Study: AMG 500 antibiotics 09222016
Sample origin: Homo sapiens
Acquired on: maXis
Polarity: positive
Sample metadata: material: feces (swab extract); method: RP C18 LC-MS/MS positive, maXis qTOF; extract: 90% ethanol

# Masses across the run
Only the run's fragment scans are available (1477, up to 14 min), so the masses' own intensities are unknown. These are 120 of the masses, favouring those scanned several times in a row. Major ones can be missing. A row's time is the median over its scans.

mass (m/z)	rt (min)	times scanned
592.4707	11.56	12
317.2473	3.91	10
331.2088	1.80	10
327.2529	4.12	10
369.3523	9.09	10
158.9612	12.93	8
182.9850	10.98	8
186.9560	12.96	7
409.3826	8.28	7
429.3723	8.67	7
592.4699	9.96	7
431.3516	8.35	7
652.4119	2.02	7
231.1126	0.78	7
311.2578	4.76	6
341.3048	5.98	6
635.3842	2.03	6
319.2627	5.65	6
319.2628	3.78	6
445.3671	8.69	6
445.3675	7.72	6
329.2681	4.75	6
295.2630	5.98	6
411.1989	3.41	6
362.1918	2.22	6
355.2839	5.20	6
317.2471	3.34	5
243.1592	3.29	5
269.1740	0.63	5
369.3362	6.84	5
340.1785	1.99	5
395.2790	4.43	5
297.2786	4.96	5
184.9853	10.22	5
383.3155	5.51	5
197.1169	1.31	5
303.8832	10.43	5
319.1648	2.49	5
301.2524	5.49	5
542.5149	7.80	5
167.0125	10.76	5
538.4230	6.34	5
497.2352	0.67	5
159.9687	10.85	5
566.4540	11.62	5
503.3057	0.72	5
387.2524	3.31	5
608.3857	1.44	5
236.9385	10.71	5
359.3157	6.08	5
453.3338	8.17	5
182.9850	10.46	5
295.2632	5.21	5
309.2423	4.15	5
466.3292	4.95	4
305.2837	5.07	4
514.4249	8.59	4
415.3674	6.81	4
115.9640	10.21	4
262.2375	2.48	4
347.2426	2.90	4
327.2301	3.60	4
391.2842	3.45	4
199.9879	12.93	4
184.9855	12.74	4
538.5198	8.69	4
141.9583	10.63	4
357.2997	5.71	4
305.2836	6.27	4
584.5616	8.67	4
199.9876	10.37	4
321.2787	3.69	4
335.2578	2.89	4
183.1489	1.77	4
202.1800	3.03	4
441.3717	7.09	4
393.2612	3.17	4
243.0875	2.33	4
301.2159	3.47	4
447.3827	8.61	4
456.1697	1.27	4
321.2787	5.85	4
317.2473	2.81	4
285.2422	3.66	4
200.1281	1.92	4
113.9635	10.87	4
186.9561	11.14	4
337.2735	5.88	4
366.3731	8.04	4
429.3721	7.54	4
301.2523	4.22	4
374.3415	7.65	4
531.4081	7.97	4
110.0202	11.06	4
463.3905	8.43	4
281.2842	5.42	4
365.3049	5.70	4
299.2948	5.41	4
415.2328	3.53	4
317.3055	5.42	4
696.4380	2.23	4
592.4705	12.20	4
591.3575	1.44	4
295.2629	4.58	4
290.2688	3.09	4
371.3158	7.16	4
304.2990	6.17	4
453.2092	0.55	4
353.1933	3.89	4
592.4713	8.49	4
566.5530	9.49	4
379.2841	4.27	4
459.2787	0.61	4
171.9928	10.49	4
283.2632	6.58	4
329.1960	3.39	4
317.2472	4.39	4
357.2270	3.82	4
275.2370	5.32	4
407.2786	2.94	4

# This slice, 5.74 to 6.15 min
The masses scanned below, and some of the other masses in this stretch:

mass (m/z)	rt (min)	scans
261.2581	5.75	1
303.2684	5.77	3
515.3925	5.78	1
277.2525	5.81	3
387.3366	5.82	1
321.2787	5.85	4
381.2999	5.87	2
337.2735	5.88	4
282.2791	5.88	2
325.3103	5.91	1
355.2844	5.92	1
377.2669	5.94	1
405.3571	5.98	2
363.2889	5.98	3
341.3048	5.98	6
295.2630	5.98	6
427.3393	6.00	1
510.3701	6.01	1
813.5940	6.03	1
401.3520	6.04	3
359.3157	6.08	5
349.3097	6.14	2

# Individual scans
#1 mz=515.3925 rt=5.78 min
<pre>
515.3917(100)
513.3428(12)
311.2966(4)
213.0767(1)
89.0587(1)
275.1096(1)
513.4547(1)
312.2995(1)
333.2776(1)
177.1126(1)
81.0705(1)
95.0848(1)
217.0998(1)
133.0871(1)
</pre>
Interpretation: Ion formula C27H56NaO7+; adduct and structure open. Another ion of the same compound would help confirm this.

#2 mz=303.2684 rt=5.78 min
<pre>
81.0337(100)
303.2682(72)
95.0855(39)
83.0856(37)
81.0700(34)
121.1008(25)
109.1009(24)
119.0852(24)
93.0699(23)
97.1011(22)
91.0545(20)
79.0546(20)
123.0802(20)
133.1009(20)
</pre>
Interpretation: Ion formula C21H35O+; adduct and structure open. Estimated probability 1.00.
Peak formulas, by exact mass:
79.0546 C6H7+
81.0337 C5H5O+
81.0700 C6H9+
83.0856 C6H11+
91.0545 C7H7+
93.0699 C7H9+
95.0855 C7H11+
97.1011 C7H13+
109.1009 C8H13+
119.0852 C9H11+
121.1008 C9H13+
123.0802 C8H11O+
133.1009 C10H13+
303.2682 C21H35O+ (precursor)

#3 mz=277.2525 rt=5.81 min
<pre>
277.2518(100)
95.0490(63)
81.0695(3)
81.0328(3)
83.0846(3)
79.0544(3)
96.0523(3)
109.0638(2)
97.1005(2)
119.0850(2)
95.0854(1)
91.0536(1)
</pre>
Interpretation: Ion formula C19H33O+; adduct and structure open. Estimated probability 0.99.
Chance of each structure for C19H32O [M+H]+:
2-pentadec-14-enylfuran, C=CCCCCCCCCCCCCCc1ccco1: 11%
none of these: 89%
Peak formulas, by exact mass:
79.0544 C6H7+
81.0328 C5H5O+
81.0695 C6H9+
83.0846 C6H11+
95.0490 C6H7O+
277.2518 C19H33O+ (precursor)

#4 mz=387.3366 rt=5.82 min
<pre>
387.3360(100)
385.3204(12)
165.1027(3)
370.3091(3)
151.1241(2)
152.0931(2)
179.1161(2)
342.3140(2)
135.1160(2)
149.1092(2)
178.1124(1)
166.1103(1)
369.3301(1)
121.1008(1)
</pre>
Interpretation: Best ion formula, uncertain: C25H43N2O+.

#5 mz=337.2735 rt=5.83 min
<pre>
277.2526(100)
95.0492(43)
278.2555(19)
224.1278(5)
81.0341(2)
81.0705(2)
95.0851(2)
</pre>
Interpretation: Likely formula C21H36O3 ([M+H]+, ion C21H37O3+). Estimated probability 0.76.
Chance of each structure for C21H36O3 [M+H]+:
CCCCCCCCCCCCCCc1ccc(CC(=O)OC)o1 (in silico): 20%
[(16E)-4-oxononadeca-16,18-dienyl] acetate, C=CC=CCCCCCCCCCCCC(=O)CCCOC(C)=O: 5%
none of these: 75%
Peak formulas, by exact mass:
95.0492 C6H7O+
277.2526 C19H33O+ (C2H4O2 lost)

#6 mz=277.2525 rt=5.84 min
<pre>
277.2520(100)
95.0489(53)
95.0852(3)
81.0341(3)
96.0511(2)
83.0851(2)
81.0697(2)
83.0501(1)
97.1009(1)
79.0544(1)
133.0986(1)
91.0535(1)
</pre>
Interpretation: Ion formula C19H33O+; adduct and structure open. Estimated probability 0.99.
Peak formulas, by exact mass:
81.0341 C5H5O+
95.0489 C6H7O+
95.0852 C7H11+
277.2520 C19H33O+ (precursor)

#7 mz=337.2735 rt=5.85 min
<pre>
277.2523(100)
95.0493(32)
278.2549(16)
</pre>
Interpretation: Ion formula C21H37O3+; adduct and structure open. Estimated probability 1.00.
Peak formulas, by exact mass:
95.0493 C6H7O+
277.2523 C19H33O+ (C2H4O2 lost)

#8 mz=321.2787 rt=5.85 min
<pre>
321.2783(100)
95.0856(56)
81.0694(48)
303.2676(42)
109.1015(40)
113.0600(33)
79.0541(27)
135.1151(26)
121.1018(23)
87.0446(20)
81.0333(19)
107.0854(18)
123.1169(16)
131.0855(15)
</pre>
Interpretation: Ion formula C21H37O2+; adduct and structure open. Estimated probability 1.00.
Peak formulas, by exact mass:
79.0541 C6H7+
81.0333 C5H5O+
81.0694 C6H9+
87.0446 C4H7O2+
95.0856 C7H11+
107.0854 C8H11+
109.1015 C8H13+
113.0600 C6H9O2+
121.1018 C9H13+
123.1169 C9H15+
131.0855 C10H11+
303.2676 C21H35O+ (H2O lost)
321.2783 C21H37O2+ (precursor)

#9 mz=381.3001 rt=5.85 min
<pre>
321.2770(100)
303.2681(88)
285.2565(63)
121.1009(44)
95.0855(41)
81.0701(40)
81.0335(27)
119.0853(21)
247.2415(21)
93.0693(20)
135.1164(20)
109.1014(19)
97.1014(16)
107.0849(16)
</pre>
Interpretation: Best ion formula, uncertain: C23H41O4+. Estimated probability 0.59.
Chance of each structure for C23H40O4 [M+H]+:
Persin, CCCCCC=CCC=CCCCCCCCC(=O)CC(O)COC(C)=O: 16%
none of these: 84%
Peak formulas, by exact mass:
81.0335 C5H5O+
81.0701 C6H9+
93.0693 C7H9+
95.0855 C7H11+
97.1014 C7H13+
107.0849 C8H11+
109.1014 C8H13+
119.0853 C9H11+
121.1009 C9H13+
135.1164 C10H15+
247.2415 C18H31+
285.2565 C21H33+
303.2681 C21H35O+ (C2H6O3 lost)
321.2770 C21H37O2+ (C2H4O2 lost)

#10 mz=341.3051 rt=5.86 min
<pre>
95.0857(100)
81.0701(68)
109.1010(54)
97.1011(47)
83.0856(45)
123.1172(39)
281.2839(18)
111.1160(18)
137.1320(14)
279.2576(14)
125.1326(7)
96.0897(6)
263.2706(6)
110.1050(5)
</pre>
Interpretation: Ion formula C21H41O3+; adduct and structure open. Estimated probability 0.99.
Peak formulas, by exact mass:
81.0701 C6H9+
83.0856 C6H11+
95.0857 C7H11+
97.1011 C7H13+
109.1010 C8H13+
111.1160 C8H15+
123.1172 C9H15+
125.1326 C9H17+
137.1320 C10H17+
281.2839 C19H37O+ (C2H4O2 lost)

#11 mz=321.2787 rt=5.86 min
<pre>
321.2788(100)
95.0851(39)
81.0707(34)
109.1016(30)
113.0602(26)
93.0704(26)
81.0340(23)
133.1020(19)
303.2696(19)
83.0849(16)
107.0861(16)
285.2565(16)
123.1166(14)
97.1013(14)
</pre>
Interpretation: Ion formula C21H37O2+; adduct and structure open. Estimated probability 1.00.
Peak formulas, by exact mass:
81.0340 C5H5O+
83.0849 C6H11+
93.0704 C7H9+
95.0851 C7H11+
97.1013 C7H13+
107.0861 C8H11+
109.1016 C8H13+
113.0602 C6H9O2+
123.1166 C9H15+
285.2565 C21H33+ (2 H2O lost)
321.2788 C21H37O2+ (precursor)

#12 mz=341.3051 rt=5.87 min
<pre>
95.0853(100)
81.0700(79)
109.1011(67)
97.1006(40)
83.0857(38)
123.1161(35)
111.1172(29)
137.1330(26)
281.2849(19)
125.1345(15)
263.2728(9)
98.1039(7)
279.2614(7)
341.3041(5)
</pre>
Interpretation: Ion formula C21H41O3+; adduct and structure open. Estimated probability 0.99.
Peak formulas, by exact mass:
81.0700 C6H9+
83.0857 C6H11+
95.0853 C7H11+
97.1006 C7H13+
109.1011 C8H13+
111.1172 C8H15+
123.1161 C9H15+
137.1330 C10H17+
263.2728 C19H35+ (C2H6O3 lost)
281.2849 C19H37O+ (C2H4O2 lost)
341.3041 C21H41O3+ (precursor)

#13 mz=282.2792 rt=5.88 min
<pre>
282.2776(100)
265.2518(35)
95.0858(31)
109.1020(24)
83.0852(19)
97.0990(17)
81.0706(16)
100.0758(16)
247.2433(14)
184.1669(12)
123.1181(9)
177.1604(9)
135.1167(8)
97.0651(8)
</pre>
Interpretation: Ion formula C18H36NO+; adduct and structure open. Estimated probability 1.00.
Peak formulas, by exact mass:
81.0706 C6H9+
83.0852 C6H11+
95.0858 C7H11+
97.0651 C6H9O+
100.0758 C5H10NO+
109.1020 C8H13+
135.1167 C10H15+
265.2518 C18H33O+ (NH3 lost)
282.2776 C18H36NO+ (precursor)

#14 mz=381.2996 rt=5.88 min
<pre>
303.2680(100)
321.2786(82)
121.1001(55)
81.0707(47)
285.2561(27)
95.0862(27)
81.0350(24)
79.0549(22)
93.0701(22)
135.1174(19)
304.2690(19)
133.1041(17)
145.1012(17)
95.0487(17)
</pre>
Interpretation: Best ion formula, uncertain: C21H42NaO4+. Another ion of the same compound would help confirm this. Estimated probability 0.64.
Peak formulas, by exact mass:
79.0549 C6H7+
81.0707 C6H9+
93.0701 C7H9+
95.0487 C6H7O+
95.0862 C7H11+
121.1001 C9H13+
135.1174 C10H15+
145.1012 C11H13+
303.2680 C21H35O+
321.2786 C21H37O2+

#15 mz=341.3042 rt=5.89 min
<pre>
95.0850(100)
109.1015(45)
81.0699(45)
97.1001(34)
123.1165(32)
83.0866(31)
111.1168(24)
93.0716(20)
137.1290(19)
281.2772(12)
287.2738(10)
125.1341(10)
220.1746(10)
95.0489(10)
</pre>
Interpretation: Best ion formula, uncertain: C21H41O3+. Possibly formed in the source. Estimated probability 0.75.
Peak formulas, by exact mass:
81.0699 C6H9+
95.0489 C6H7O+
95.0850 C7H11+
97.1001 C7H13+
109.1015 C8H13+
111.1168 C8H15+
123.1165 C9H15+
287.2738 C21H35+ (3 H2O lost)

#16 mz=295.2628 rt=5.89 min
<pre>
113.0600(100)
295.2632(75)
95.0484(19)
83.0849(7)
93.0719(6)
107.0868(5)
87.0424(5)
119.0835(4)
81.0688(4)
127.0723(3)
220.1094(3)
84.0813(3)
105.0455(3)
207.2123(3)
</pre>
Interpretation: Ion formula C19H35O2+; adduct and structure open. Another ion of the same compound would help confirm this. Estimated probability 0.97.
Peak formulas, by exact mass:
83.0849 C6H11+
95.0484 C6H7O+
113.0600 C6H9O2+
295.2632 C19H35O2+ (precursor)

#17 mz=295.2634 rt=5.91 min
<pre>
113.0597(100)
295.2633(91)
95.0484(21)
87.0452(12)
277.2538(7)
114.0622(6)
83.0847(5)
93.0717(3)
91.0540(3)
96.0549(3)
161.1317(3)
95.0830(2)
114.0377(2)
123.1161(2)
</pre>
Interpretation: Ion formula C19H35O2+; adduct and structure open. Estimated probability 0.99.
Peak formulas, by exact mass:
83.0847 C6H11+
95.0484 C6H7O+
113.0597 C6H9O2+
295.2633 C19H35O2+ (precursor)

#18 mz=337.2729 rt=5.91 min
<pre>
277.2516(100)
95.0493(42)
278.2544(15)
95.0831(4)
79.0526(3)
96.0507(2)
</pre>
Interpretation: Best ion formula, uncertain: C21H37O3+. Another ion of the same compound would help confirm this. Estimated probability 0.55.
Peak formulas, by exact mass:
95.0493 C6H7O+
277.2516 C19H33O+ (C2H4O2 lost)

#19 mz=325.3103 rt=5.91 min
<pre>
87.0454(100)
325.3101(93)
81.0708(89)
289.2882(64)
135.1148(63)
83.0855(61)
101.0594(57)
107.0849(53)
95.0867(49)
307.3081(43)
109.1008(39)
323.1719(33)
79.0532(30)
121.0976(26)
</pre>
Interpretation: Best ion formula, uncertain: C21H41O2+.

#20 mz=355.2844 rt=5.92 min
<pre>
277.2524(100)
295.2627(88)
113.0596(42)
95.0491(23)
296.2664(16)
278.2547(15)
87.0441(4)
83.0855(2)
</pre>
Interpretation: Likely formula C21H38O4 ([M+H]+, ion C21H39O4+). Estimated probability 0.97.
Chance of each structure for C21H38O4 [M+H]+:
Persenone B, CCCCCCCCCCCCCC=CC(=O)CC(O)COC(C)=O: 45%
C=CCCCCCCCC(O)C1CC(OC(C)=O)C(CCCCC)O1: 3%
none of these: 52%
Peak formulas, by exact mass:
95.0491 C6H7O+
113.0596 C6H9O2+
277.2524 C19H33O+ (C2H6O3 lost)
295.2627 C19H35O2+ (C2H4O2 lost)

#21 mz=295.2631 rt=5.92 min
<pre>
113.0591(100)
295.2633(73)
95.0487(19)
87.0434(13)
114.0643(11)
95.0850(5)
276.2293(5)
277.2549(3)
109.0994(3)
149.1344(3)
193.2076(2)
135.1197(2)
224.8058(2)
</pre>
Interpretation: Ion formula C19H35O2+; adduct and structure open. Another ion of the same compound would help confirm this. Estimated probability 0.97.
Peak formulas, by exact mass:
87.0434 C4H7O2+
95.0487 C6H7O+
95.0850 C7H11+
113.0591 C6H9O2+
295.2633 C19H35O2+ (precursor)

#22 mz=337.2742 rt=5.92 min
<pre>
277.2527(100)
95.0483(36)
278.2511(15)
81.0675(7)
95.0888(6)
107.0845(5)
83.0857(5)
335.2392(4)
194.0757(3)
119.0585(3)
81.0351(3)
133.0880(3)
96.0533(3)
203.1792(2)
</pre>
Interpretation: Elutes with scan 20, and the two masses fit one molecule, C21H38O4, as [M+H]+ there and [M+H-H2O]+ here. So this ion is probably C21H37O3+.
Peak formulas, by exact mass:
83.0857 C6H11+
95.0483 C6H7O+
107.0845 C8H11+
277.2527 C19H33O+ (C2H4O2 lost)

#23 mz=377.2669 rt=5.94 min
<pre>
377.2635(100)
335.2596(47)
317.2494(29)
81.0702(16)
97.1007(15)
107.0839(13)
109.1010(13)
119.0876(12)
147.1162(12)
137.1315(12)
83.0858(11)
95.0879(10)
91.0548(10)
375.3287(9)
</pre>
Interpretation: Elutes with scan 20, and the two masses fit one molecule, C21H38O4, as [M+H]+ there and [M+Na]+ here. The ion is then C21H38NaO4+.
Peak formulas, by exact mass:
81.0702 C6H9+
83.0858 C6H11+
91.0548 C7H7+
97.1007 C7H13+
109.1010 C8H13+
137.1315 C10H17+
147.1162 C11H15+
377.2635 C21H38NaO4+ (precursor)

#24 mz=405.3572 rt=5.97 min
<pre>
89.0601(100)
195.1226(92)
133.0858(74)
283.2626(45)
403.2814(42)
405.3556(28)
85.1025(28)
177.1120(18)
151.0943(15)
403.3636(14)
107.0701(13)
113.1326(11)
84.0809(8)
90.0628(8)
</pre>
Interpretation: [M+H]+ of C23H48O5; a weak lead is 2-[2-[2-(2-pentadecoxyethoxy)ethoxy]ethoxy]ethanol, CCCCCCCCCCCCCCCOCCOCCOCCOCCO or something close to it. Estimated probability 0.64. Likely class: Organooxygen compounds.
Peak formulas, by exact mass:
107.0701 C4H11O3+
113.1326 C8H17+
195.1226 C8H19O5+
405.3556 C23H49O5+ (precursor)

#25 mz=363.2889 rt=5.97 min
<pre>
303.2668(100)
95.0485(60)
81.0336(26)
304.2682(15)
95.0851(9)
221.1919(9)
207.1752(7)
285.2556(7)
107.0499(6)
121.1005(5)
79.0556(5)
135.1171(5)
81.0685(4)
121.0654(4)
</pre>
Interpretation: Ion formula C23H39O3+; adduct and structure open. Estimated probability 0.92.
Peak formulas, by exact mass:
81.0336 C5H5O+
95.0485 C6H7O+
95.0851 C7H11+
107.0499 C7H7O+
121.0654 C8H9O+
121.1005 C9H13+
135.1171 C10H15+
285.2556 C21H33+ (C2H6O3 lost)
303.2668 C21H35O+ (C2H4O2 lost)

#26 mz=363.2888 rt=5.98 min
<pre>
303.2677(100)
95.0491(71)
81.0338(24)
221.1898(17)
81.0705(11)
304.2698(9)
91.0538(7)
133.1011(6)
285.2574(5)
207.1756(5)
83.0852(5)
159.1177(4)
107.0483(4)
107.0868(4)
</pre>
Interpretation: Ion formula C23H39O3+; adduct and structure open. Estimated probability 0.92.
Peak formulas, by exact mass:
81.0338 C5H5O+
81.0705 C6H9+
83.0852 C6H11+
91.0538 C7H7+
95.0491 C6H7O+
107.0483 C7H7O+
133.1011 C10H13+
221.1898 C15H25O+
285.2574 C21H33+ (C2H6O3 lost)
303.2677 C21H35O+ (C2H4O2 lost)

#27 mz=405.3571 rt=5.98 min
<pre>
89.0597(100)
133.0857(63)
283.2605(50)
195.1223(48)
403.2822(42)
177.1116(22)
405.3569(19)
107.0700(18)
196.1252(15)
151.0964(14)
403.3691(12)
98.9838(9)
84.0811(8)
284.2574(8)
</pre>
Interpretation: [M+H]+ of C23H48O5; a weak lead is 2-[2-[2-(2-pentadecoxyethoxy)ethoxy]ethoxy]ethanol, CCCCCCCCCCCCCCCOCCOCCOCCOCCO or something close to it. Estimated probability 0.51. Likely class: Organooxygen compounds.
Peak formulas, by exact mass:
107.0700 C4H11O3+
151.0964 C6H15O4+
195.1223 C8H19O5+
405.3569 C23H49O5+ (precursor)

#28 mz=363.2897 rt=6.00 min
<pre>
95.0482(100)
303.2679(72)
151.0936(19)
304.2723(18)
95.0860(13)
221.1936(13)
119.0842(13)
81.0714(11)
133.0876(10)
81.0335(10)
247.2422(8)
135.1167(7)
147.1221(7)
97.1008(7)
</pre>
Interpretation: Mass differences fit C2H4O2 to 303.2679. Formula candidates: C23H39O3+, score 0.70. Assuming C23H39O3+: assigned product ions: 303.2679 C21H35O+, 247.2422 C18H31+, 135.1167 C10H15+, 97.1008 C7H13+, 95.0860 C7H11+, 95.0482 C6H7O+, 81.0335 C5H5O+. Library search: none.

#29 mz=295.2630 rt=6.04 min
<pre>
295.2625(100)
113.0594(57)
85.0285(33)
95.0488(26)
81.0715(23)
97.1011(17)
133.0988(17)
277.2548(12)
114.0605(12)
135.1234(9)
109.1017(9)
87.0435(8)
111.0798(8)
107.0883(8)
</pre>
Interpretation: Likely formula C19H34O2 ([M+H]+, ion C19H35O2+). This scan alone may not settle the call. Estimated probability 0.75.
Peak formulas, by exact mass:
85.0285 C4H5O2+
87.0435 C4H7O2+
95.0488 C6H7O+
97.1011 C7H13+
109.1017 C8H13+
111.0798 C7H11O+
113.0594 C6H9O2+
295.2625 C19H35O2+ (precursor)

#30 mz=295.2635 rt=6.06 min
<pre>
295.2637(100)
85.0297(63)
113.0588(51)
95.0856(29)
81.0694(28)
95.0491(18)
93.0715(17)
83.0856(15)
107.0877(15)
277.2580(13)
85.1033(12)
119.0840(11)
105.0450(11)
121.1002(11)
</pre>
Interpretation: Ion formula C19H35O2+; adduct and structure open.

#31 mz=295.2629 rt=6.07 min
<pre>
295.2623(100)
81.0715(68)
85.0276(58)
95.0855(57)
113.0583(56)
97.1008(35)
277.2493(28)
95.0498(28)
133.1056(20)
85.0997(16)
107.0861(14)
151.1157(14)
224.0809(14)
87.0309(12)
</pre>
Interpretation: Likely formula C19H34O2 ([M+H]+, ion C19H35O2+).

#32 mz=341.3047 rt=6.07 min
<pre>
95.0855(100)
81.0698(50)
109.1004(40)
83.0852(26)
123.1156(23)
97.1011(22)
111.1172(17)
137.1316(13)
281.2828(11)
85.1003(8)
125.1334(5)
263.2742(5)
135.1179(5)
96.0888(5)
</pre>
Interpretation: Ion formula C21H41O3+; adduct and structure open. Estimated probability 0.99.
Peak formulas, by exact mass:
81.0698 C6H9+
83.0852 C6H11+
85.1003 C6H13+
95.0855 C7H11+
97.1011 C7H13+
109.1004 C8H13+
111.1172 C8H15+
137.1316 C10H17+
263.2742 C19H35+ (C2H6O3 lost)
281.2828 C19H37O+ (C2H4O2 lost)

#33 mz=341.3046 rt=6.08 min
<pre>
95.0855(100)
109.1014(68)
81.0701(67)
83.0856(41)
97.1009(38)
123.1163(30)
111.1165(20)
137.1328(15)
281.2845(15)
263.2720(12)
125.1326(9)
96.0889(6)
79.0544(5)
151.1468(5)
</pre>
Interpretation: Ion formula C21H41O3+; adduct and structure open. Estimated probability 0.99.
Peak formulas, by exact mass:
79.0544 C6H7+
81.0701 C6H9+
83.0856 C6H11+
95.0855 C7H11+
97.1009 C7H13+
109.1014 C8H13+
111.1165 C8H15+
123.1163 C9H15+
125.1326 C9H17+
137.1328 C10H17+
263.2720 C19H35+ (C2H6O3 lost)
281.2845 C19H37O+ (C2H4O2 lost)

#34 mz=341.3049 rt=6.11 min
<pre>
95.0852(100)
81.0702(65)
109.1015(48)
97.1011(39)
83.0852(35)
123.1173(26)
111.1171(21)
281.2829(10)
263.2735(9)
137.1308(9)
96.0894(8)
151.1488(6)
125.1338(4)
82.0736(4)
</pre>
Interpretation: Ion formula C21H41O3+; adduct and structure open. Estimated probability 0.99.
Peak formulas, by exact mass:
81.0702 C6H9+
83.0852 C6H11+
95.0852 C7H11+
97.1011 C7H13+
109.1015 C8H13+
111.1171 C8H15+
123.1173 C9H15+
151.1488 C11H19+
263.2735 C19H35+ (C2H6O3 lost)
281.2829 C19H37O+ (C2H4O2 lost)

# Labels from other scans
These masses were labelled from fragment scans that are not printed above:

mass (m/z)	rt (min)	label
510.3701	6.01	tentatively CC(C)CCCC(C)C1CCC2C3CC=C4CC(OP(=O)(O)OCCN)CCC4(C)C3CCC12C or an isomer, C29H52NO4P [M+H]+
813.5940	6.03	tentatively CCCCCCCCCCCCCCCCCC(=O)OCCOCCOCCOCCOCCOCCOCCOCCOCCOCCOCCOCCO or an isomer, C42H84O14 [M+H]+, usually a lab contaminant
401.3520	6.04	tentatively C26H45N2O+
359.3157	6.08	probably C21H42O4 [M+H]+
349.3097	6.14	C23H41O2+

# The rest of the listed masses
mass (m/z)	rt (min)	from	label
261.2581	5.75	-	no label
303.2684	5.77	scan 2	C21H35O+
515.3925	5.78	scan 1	probably C27H56NaO7+
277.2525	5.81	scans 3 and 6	C19H33O+
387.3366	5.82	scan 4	tentatively C25H43N2O+
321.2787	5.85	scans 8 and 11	C21H37O2+
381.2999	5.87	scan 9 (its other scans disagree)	tentatively C23H41O4+
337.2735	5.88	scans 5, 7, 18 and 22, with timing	probably [M+H-H2O]+ of the molecule that gives 355.2844 (C21H38O4)
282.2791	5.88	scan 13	C18H36NO+
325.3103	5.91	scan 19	tentatively C21H41O2+
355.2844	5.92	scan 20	probably C21H38O4 [M+H]+
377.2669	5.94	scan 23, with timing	probably [M+Na]+ of the molecule that gives 355.2844 (C21H38O4)
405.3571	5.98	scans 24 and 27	tentatively 2-[2-[2-(2-pentadecoxyethoxy)ethoxy]ethoxy]ethanol or an isomer, C23H48O5 [M+H]+, usually a lab contaminant
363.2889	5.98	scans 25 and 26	C23H39O3+
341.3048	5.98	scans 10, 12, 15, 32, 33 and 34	C21H41O3+
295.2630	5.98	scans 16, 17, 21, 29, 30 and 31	probably C19H34O2 [M+H]+
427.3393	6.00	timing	probably [M+Na]+ of the molecule that gives 405.3571 (C23H48O5), usually a lab contaminant

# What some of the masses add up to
- At 5.92 min, 3 masses probably come from one molecule, C21H38O4: 355.2844 [M+H]+, 377.2669 [M+Na]+ and 337.2735 [M+H-H2O]+.
- At 5.98 min, 2 masses probably come from one molecule, tentatively 2-[2-[2-(2-pentadecoxyethoxy)ethoxy]ethoxy]ethanol or an isomer (C23H48O5), usually a lab contaminant: 405.3571 [M+H]+ and 427.3393 [M+Na]+.